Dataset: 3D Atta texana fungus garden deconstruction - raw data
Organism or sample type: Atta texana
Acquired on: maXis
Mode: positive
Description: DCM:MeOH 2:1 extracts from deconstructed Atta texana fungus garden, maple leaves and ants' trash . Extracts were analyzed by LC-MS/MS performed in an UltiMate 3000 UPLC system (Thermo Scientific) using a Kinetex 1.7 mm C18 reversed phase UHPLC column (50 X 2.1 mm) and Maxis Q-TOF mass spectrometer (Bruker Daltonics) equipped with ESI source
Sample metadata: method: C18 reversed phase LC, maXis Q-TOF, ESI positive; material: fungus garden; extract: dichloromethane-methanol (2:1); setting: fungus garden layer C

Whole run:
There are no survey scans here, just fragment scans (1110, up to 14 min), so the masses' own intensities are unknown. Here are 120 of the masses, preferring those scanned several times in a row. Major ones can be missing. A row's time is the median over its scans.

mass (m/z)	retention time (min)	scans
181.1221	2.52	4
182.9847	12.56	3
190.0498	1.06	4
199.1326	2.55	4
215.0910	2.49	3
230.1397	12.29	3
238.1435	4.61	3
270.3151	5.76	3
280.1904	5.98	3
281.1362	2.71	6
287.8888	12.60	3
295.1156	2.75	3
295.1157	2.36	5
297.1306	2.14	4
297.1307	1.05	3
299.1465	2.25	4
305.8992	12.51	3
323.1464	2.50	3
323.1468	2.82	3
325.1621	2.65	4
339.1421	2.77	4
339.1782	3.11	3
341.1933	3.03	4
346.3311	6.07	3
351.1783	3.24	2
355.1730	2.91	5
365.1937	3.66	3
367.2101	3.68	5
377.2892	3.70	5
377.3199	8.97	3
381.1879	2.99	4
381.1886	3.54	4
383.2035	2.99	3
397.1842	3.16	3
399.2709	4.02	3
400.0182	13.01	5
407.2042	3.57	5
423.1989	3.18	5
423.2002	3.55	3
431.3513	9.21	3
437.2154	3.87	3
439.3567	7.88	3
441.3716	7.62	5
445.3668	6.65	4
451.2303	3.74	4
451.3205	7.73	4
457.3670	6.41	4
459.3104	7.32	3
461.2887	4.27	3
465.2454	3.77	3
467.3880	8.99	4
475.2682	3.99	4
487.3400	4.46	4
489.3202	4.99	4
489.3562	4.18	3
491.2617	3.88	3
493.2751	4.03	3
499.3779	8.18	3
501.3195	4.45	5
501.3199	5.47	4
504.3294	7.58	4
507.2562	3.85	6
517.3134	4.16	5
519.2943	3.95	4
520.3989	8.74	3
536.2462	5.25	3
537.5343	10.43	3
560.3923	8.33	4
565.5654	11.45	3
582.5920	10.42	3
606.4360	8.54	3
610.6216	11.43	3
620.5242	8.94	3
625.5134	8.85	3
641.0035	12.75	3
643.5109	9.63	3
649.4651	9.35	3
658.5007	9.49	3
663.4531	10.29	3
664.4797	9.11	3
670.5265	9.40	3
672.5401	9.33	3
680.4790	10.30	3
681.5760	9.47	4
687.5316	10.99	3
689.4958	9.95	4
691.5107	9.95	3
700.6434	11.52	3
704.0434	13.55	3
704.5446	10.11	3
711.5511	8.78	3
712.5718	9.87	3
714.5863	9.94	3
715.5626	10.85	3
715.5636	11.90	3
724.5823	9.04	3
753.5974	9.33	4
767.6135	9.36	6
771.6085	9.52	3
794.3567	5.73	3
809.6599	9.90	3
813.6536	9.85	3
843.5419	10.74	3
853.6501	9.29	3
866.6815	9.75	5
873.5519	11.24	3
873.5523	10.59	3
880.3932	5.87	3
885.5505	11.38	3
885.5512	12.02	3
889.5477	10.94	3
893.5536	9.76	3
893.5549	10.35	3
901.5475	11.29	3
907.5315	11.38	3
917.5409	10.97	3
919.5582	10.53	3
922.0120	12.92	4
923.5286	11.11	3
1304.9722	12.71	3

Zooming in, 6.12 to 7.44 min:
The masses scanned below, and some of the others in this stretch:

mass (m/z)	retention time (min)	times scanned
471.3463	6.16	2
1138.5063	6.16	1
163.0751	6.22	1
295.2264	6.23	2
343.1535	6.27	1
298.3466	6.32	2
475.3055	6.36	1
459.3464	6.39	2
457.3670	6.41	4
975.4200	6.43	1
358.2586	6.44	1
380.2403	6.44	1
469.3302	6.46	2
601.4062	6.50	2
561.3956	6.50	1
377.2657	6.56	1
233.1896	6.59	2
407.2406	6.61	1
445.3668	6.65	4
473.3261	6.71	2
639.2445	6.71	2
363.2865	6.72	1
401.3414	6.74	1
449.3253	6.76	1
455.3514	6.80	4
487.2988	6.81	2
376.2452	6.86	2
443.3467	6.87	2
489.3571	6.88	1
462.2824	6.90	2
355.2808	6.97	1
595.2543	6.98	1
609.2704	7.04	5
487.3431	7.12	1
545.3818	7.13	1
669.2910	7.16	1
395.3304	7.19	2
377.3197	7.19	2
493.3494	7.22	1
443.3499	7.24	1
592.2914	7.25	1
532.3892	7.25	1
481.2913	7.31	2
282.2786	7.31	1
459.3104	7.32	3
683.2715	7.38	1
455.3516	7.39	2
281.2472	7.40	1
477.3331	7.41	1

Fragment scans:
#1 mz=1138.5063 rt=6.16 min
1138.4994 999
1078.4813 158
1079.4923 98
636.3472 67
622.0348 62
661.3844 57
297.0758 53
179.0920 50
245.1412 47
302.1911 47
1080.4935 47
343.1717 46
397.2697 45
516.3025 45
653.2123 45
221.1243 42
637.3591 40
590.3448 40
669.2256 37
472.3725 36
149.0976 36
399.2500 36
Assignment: No confident match or formula.

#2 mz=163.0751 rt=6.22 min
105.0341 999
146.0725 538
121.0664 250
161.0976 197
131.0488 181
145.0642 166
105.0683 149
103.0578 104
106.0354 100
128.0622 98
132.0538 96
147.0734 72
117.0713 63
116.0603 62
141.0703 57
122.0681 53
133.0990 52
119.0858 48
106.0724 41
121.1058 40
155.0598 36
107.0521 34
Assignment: Ion C10H11O2+, likely [M+H]+ of C10H10O2; structure open. A better scan would help confirm this.
Annotated peaks:
  105.0341 C7H5O+ (C3H6O lost)
  119.0858 C9H11+ (CO2 lost)
  131.0488 C9H7O+ (CH4O lost)
  145.0642 C10H9O+ (H2O lost)
  146.0725 C10H10O+•
Possible structures for C10H10O2 [M+H]+ (probability):
  0.31 Benzoylacetone, CC(=O)CC(=O)c1ccccc1
  0.15 CCC=Cc1ccc2ooc2c1
  0.04 1-(7-methoxycyclohepta-1,3,4,6-tetraen-1-yl)ethanone, COC1=CC=C=CC=C1C(C)=O
  0.50 other

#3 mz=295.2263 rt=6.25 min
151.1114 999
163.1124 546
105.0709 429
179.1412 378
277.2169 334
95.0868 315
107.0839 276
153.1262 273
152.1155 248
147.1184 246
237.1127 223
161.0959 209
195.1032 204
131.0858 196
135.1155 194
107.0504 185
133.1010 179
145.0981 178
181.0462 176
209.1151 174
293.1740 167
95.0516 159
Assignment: Composition C18H31O3+; not identified further.

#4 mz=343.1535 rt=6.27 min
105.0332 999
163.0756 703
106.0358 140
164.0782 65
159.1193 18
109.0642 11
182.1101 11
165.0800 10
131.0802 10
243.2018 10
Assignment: [M+H]+ of C20H22O5; best candidate, uncertain: Di(propylene glycol) dibenzoate, CC(COCC(C)OC(=O)c1ccccc1)OC(=O)c1ccccc1. Likely class: Benzene and substituted derivatives.
Annotated peaks:
  105.0332 C7H5O+
  163.0756 C10H11O2+ (C10H12O3 lost)
Possible structures for C20H22O5 [M+H]+ (probability):
  0.60 Di(propylene glycol) dibenzoate, CC(COCC(C)OC(=O)c1ccccc1)OC(=O)c1ccccc1
  0.11 2-(2-benzoyloxypropoxy)propyl benzoate, CC(COC(=O)c1ccccc1)OCC(C)OC(=O)c1ccccc1
  0.10 3-(3-benzoyloxypropoxy)propyl benzoate, O=C(OCCCOCCCOC(=O)c1ccccc1)c1ccccc1
  0.09 2-(1-benzoyloxypropan-2-yloxy)propyl benzoate, CC(COC(=O)c1ccccc1)OC(C)COC(=O)c1ccccc1
  0.10 other

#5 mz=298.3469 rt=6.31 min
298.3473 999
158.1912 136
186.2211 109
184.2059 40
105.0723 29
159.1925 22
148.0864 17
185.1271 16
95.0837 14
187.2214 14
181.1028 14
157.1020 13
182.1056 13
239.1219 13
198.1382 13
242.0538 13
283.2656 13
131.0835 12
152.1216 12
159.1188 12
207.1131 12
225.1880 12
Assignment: Ion formula probably C20H44N+. Likely class: Organonitrogen compounds.
Annotated peaks:
  158.1912 C10H24N+ (C10H20 lost)
  184.2059 C12H26N+ (C8H18 lost)
  186.2211 C12H28N+ (C8H16 lost)
  298.3473 C20H44N+ (precursor)

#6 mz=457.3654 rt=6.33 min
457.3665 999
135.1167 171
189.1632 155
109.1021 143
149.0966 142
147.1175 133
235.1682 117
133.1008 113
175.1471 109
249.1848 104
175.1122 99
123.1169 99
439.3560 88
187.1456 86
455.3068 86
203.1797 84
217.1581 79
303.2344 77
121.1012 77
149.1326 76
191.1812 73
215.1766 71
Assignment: Ion formula probably C30H49O3+.
Annotated peaks:
  109.1021 C8H13+
  121.1012 C9H13+
  123.1169 C9H15+
  133.1008 C10H13+
  135.1167 C10H15+
  147.1175 C11H15+
  149.0966 C10H13O+
  149.1326 C11H17+
  175.1122 C12H15O+
  175.1471 C13H19+
  189.1632 C14H21+
  203.1797 C15H23+
  217.1581 C15H21O+
  235.1682 C15H23O2+
  249.1848 C16H25O2+
  439.3560 C30H47O2+ (H2O lost)
  457.3665 C30H49O3+ (precursor)
Possible structures for C30H48O3 [M+H]+ (probability):
  0.05 Katonic acid, CC1(C(=O)O)CCC2(C)CCC3(C)C(=CCC4C5(C)CCC(O)C(C)(C)C5CCC43C)C2C1
  0.03 CC1CCC2(OC=O)CCC3(C)C(=CCC4C5(C)CCC(O)C(C)(C)C5CCC43C)C2C1C
  0.03 Bryonolic acid, CC1(C(=O)O)CCC2(C)CCC3(C)C4=C(CCC3(C)C2C1)C1(C)CCC(O)C(C)(C)C1CC4
  0.89 other

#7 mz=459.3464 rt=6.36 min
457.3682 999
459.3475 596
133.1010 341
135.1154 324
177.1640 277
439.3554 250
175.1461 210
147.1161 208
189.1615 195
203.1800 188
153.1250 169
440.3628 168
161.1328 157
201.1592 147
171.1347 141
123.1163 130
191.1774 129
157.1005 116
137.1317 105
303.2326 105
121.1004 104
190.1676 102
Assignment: Ion formula probably C29H47O4+.

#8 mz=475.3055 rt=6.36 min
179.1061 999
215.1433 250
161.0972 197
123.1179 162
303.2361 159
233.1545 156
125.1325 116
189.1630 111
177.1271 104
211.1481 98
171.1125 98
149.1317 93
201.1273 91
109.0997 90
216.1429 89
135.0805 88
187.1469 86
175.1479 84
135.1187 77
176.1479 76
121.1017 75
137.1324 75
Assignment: Ion formula probably C28H43O6+.
Annotated peaks:
  121.1017 C9H13+
  125.1325 C9H17+
  135.0805 C9H11O+
  137.1324 C10H17+
  149.1317 C11H17+
  175.1479 C13H19+
  177.1271 C12H17O+
  179.1061 C11H15O2+
  189.1630 C14H21+
  201.1273 C14H17O+
  211.1481 C16H19+
  215.1433 C15H19O+
  233.1545 C15H21O2+
Possible structures for C28H42O6 [M+H]+ (probability):
  0.24 Ambruticin, CCC1OC(C(C)=CC(C)C=CC2C(C)C2C=CC2OC(CC(=O)O)CC(O)C2O)CC=C1C
  0.76 other

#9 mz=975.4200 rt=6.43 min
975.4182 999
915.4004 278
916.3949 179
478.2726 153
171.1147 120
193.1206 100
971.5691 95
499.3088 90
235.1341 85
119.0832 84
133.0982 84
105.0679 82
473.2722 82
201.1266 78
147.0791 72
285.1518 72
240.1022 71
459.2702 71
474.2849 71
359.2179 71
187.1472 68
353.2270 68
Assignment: Losses from the precursor: C2H4O2 to 915.4004.

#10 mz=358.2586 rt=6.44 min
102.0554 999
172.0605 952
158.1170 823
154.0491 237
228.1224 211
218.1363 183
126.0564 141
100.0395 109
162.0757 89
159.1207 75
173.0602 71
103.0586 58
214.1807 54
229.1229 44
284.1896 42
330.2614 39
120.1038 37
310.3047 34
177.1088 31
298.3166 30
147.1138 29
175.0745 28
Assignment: Ion C19H36NO5+, likely [M+H]+ of C19H35NO5; structure open. Likely class: Carboxylic acids and derivatives.
Annotated peaks:
  100.0395 C4H6NO2+
  102.0554 C4H8NO2+
  154.0491 C7H8NO3+
  158.1170 C8H16NO2+
  162.0757 C6H12NO4+ (C13H24O lost)
  172.0605 C7H10NO4+ (C12H26O lost)
  173.0602 C11H9O2+
  214.1807 C12H24NO2+ (C7H12O3 lost)
  228.1224 C11H18NO4+ (C8H18O lost)

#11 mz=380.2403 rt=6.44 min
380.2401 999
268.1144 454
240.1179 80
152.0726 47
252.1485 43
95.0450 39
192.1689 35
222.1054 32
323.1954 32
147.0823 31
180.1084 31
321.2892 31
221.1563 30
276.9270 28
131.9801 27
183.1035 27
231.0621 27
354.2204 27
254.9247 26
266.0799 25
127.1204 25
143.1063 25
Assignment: Appears at about the same time as scan 10, and the two masses fit one molecule, C19H35NO5, as [M+H]+ there and [M+Na]+ here. That would make the ion C19H35NNaO5+.
Annotated peaks:
  143.1063 C8H15O2+
  268.1144 C11H19NNaO5+ (C8H16 lost)
  380.2401 C19H35NNaO5+ (precursor)

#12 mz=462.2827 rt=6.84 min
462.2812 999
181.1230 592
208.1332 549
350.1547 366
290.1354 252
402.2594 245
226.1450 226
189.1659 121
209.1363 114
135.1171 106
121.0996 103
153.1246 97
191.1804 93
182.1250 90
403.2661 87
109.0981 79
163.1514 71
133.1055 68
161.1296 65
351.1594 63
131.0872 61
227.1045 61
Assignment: Ion formula probably C24H41NNaO6+. A better scan would help confirm this.
Annotated peaks:
  135.1171 C10H15+
  153.1246 C8H18NaO+
  181.1230 C11H17O2+
  208.1332 C12H18NO2+
  227.1045 C13H16NaO2+
  290.1354 C14H21NNaO4+ (C10H20O2 lost)
  402.2594 C22H37NNaO4+ (C2H4O2 lost)
  462.2812 C24H41NNaO6+ (precursor)

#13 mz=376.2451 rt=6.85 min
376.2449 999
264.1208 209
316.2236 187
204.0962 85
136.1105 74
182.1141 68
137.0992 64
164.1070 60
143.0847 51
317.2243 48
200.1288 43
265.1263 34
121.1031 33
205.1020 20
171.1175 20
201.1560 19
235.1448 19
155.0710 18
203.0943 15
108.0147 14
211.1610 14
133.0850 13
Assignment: Ion formula probably C20H35NNaO4+.
Annotated peaks:
  136.1105 C7H15NNa+
  143.0847 C11H11+
  155.0710 C8H11O3+
  164.1070 C10H14NO+
  171.1175 C13H15+
  182.1141 C8H17NNaO2+ (C12H18O2 lost)
  200.1288 C10H18NO3+ (C10H17NaO lost)
  264.1208 C12H19NNaO4+ (C8H16 lost)
  316.2236 C18H31NNaO2+ (C2H4O2 lost)
  376.2449 C20H35NNaO4+ (precursor)

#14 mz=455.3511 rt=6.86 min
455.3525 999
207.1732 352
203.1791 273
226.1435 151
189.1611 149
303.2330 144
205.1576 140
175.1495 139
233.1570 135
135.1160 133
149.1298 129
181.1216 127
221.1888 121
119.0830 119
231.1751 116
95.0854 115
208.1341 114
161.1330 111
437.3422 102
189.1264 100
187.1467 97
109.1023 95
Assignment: Ion C30H47O3+, likely [M+H]+ of C30H46O3; structure open.

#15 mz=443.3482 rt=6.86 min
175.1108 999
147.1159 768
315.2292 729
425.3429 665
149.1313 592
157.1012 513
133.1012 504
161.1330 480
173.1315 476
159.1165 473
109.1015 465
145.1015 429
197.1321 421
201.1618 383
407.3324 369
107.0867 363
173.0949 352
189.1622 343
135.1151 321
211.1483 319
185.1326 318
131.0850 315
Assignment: Small ions: 173.1315 C13H17+, 161.1330 C12H17+, 159.1165 C12H15+, 157.1012 C12H13+, 147.1159 C11H15+, 145.1015 C11H13+, 133.1012 C10H13+, 131.0850 C10H11+, 109.1015 C8H13+.

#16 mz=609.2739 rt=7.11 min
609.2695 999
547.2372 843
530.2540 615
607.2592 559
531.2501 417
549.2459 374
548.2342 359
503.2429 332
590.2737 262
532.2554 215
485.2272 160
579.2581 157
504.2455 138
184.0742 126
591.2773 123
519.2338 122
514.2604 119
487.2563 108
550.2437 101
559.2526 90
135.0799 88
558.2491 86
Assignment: Unknown.

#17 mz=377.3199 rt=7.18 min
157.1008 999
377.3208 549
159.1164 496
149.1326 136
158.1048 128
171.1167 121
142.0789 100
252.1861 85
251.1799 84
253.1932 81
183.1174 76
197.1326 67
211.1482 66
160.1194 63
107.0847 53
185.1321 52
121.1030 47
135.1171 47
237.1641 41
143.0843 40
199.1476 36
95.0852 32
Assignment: Ion formula probably C28H41+.
Annotated peaks:
  107.0847 C8H11+
  135.1171 C10H15+
  149.1326 C11H17+
  157.1008 C12H13+
  159.1164 C12H15+
  171.1167 C13H15+
  183.1174 C14H15+ (C14H26 lost)
  185.1321 C14H17+ (C14H24 lost)
  197.1326 C15H17+ (C13H24 lost)
  211.1482 C16H19+ (C12H22 lost)
  237.1641 C18H21+ (C10H20 lost)
  251.1799 C19H23+ (C9H18 lost)
  377.3208 C28H41+ (precursor)

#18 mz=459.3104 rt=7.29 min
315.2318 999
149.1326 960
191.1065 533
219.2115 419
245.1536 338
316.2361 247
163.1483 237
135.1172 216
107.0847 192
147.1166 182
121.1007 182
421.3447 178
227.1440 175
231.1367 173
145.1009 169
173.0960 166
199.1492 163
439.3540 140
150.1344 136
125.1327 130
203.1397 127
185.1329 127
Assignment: Ion C28H43O5+, likely [M+H]+ of C28H42O5; structure open.
Annotated peaks:
  107.0847 C8H11+
  121.1007 C9H13+
  125.1327 C9H17+
  135.1172 C10H15+
  145.1009 C11H13+
  147.1166 C11H15+
  149.1326 C11H17+
  163.1483 C12H19+
  173.0960 C12H13O+
  185.1329 C14H17+
  191.1065 C12H15O2+
  219.2115 C16H27+
  227.1440 C16H19O+
  231.1367 C15H19O2+
  245.1536 C16H21O2+
  315.2318 C21H31O2+ (C7H12O3 lost)
Possible structures for C28H42O5 [M+H]+ (probability):
  0.19 Chaxine B, CC(C)C(C)C=CC(C)C1CCC2C(=CC(=O)OC3(C)CCC(O)CC3=O)C(=O)CCC21C
  0.81 other

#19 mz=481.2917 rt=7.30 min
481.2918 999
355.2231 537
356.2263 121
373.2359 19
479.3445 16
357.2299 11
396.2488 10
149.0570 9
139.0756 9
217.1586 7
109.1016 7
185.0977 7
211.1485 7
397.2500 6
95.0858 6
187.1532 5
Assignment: Comes out with scan 18, and together they fit one molecule, C28H42O5, as [M+H]+ there and [M+Na]+ here. That would make the ion C28H42NaO5+.
Annotated peaks:
  355.2231 C21H32NaO3+ (C7H10O2 lost)
  481.2918 C28H42NaO5+ (precursor)

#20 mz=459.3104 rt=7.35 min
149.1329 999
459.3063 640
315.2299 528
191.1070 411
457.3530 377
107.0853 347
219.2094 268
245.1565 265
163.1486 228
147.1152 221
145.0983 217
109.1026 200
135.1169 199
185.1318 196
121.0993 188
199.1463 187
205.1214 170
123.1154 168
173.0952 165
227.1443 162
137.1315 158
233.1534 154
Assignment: Small ions: 163.1486 C12H19+, 149.1329 C11H17+, 135.1169 C10H15+, 107.0853 C8H11+.

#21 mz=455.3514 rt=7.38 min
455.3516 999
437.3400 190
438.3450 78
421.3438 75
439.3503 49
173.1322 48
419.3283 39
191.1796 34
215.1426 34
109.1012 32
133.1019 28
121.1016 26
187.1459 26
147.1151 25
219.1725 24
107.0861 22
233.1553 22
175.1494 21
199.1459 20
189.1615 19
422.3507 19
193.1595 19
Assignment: Ion C30H47O3+, likely [M+H]+ of C30H46O3; structure open. A better scan would help confirm this.
Annotated peaks:
  107.0861 C8H11+
  109.1012 C8H13+
  121.1016 C9H13+
  133.1019 C10H13+
  173.1322 C13H17+
  191.1796 C14H23+
  193.1595 C13H21O+
  215.1426 C15H19O+
  419.3283 C30H43O+ (2 H2O lost)
  437.3400 C30H45O2+ (H2O lost)
  455.3516 C30H47O3+ (precursor)

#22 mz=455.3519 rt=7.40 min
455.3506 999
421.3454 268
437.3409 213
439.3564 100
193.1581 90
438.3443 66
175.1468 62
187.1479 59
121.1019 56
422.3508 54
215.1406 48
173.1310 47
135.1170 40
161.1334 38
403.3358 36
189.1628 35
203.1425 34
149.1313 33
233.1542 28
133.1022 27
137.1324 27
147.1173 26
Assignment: Ion C30H47O3+, likely [M+H]+ of C30H46O3; structure open.

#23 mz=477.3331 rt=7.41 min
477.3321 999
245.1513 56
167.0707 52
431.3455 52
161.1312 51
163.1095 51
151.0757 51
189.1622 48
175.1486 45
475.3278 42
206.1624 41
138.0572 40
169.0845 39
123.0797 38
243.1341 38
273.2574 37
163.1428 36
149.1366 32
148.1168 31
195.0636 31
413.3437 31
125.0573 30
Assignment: Comes out with scan 21, and the two masses fit one molecule, C30H46O3, as [M+H]+ there and [M+Na]+ here. Tentatively 3-Hydroxy-11-ursen-28,13-olide, CC1CCC23CCC4(C)C5(C)CCC6C(C)(C)C(O)CCC6(C)C5C=CC4(OC2=O)C3C1C or a related isomer (C30H46O3, [M+Na]+).

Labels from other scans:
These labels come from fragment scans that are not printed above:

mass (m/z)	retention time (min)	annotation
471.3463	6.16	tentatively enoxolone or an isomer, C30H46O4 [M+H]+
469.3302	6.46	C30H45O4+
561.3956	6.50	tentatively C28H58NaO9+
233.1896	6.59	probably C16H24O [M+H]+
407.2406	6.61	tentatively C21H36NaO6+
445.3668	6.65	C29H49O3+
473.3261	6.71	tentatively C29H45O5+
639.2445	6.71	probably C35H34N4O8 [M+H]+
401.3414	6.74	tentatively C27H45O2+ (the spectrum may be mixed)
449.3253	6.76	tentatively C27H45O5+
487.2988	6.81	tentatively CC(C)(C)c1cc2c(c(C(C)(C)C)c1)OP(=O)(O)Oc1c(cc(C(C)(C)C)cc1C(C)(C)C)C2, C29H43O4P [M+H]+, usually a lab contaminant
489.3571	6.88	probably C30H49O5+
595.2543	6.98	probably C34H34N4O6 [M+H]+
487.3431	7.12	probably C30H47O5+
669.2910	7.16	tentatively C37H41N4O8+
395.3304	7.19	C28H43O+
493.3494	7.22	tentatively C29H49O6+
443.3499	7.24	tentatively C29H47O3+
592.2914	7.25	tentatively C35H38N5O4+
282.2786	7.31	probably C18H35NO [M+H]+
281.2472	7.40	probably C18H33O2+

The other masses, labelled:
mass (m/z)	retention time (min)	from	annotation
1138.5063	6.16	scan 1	not assigned
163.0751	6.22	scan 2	probably C10H10O2 [M+H]+
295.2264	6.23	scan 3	probably C18H31O3+
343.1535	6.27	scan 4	tentatively Di(propylene glycol) dibenzoate, C20H22O5 [M+H]+, usually a lab contaminant
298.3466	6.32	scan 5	tentatively C20H44N+
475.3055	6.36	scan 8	tentatively C28H43O6+
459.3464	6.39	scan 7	tentatively C29H47O4+
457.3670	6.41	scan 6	tentatively C30H49O3+
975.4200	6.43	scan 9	not assigned
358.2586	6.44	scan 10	probably C19H35NO5 [M+H]+
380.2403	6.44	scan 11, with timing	probably [M+Na]+ of the molecule that gives 358.2586 (C19H35NO5)
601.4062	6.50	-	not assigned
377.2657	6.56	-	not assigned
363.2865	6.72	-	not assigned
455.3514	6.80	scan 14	probably C30H46O3 [M+H]+
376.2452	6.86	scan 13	tentatively C20H35NNaO4+
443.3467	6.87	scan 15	not assigned
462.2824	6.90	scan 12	tentatively C24H41NNaO6+
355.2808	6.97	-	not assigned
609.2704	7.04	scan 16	not assigned
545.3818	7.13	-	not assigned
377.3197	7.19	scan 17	tentatively C28H41+
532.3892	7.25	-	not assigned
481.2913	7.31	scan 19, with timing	probably [M+Na]+ of the molecule that gives 459.3104 (C28H42O5)
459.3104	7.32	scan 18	probably C28H42O5 [M+H]+
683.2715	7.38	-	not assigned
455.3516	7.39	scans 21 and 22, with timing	probably [M+H]+ of the molecule that gives 477.3331 (tentatively 3-Hydroxy-11-ursen-28,13-olide or an isomer)
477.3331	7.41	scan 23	tentatively 3-Hydroxy-11-ursen-28,13-olide or an isomer, C30H46O3 [M+Na]+

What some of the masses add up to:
- At 6.44 min, 2 masses probably come from one molecule, C19H35NO5: 358.2586 [M+H]+ and 380.2403 [M+Na]+.
- At 7.32 min, 2 masses probably come from one molecule, C28H42O5: 459.3104 [M+H]+ and 481.2913 [M+Na]+.
- At 7.41 min, 2 masses probably come from one molecule, tentatively 3-Hydroxy-11-ursen-28,13-olide or an isomer (C30H46O3): 477.3331 [M+Na]+ and 455.3516 [M+H]+.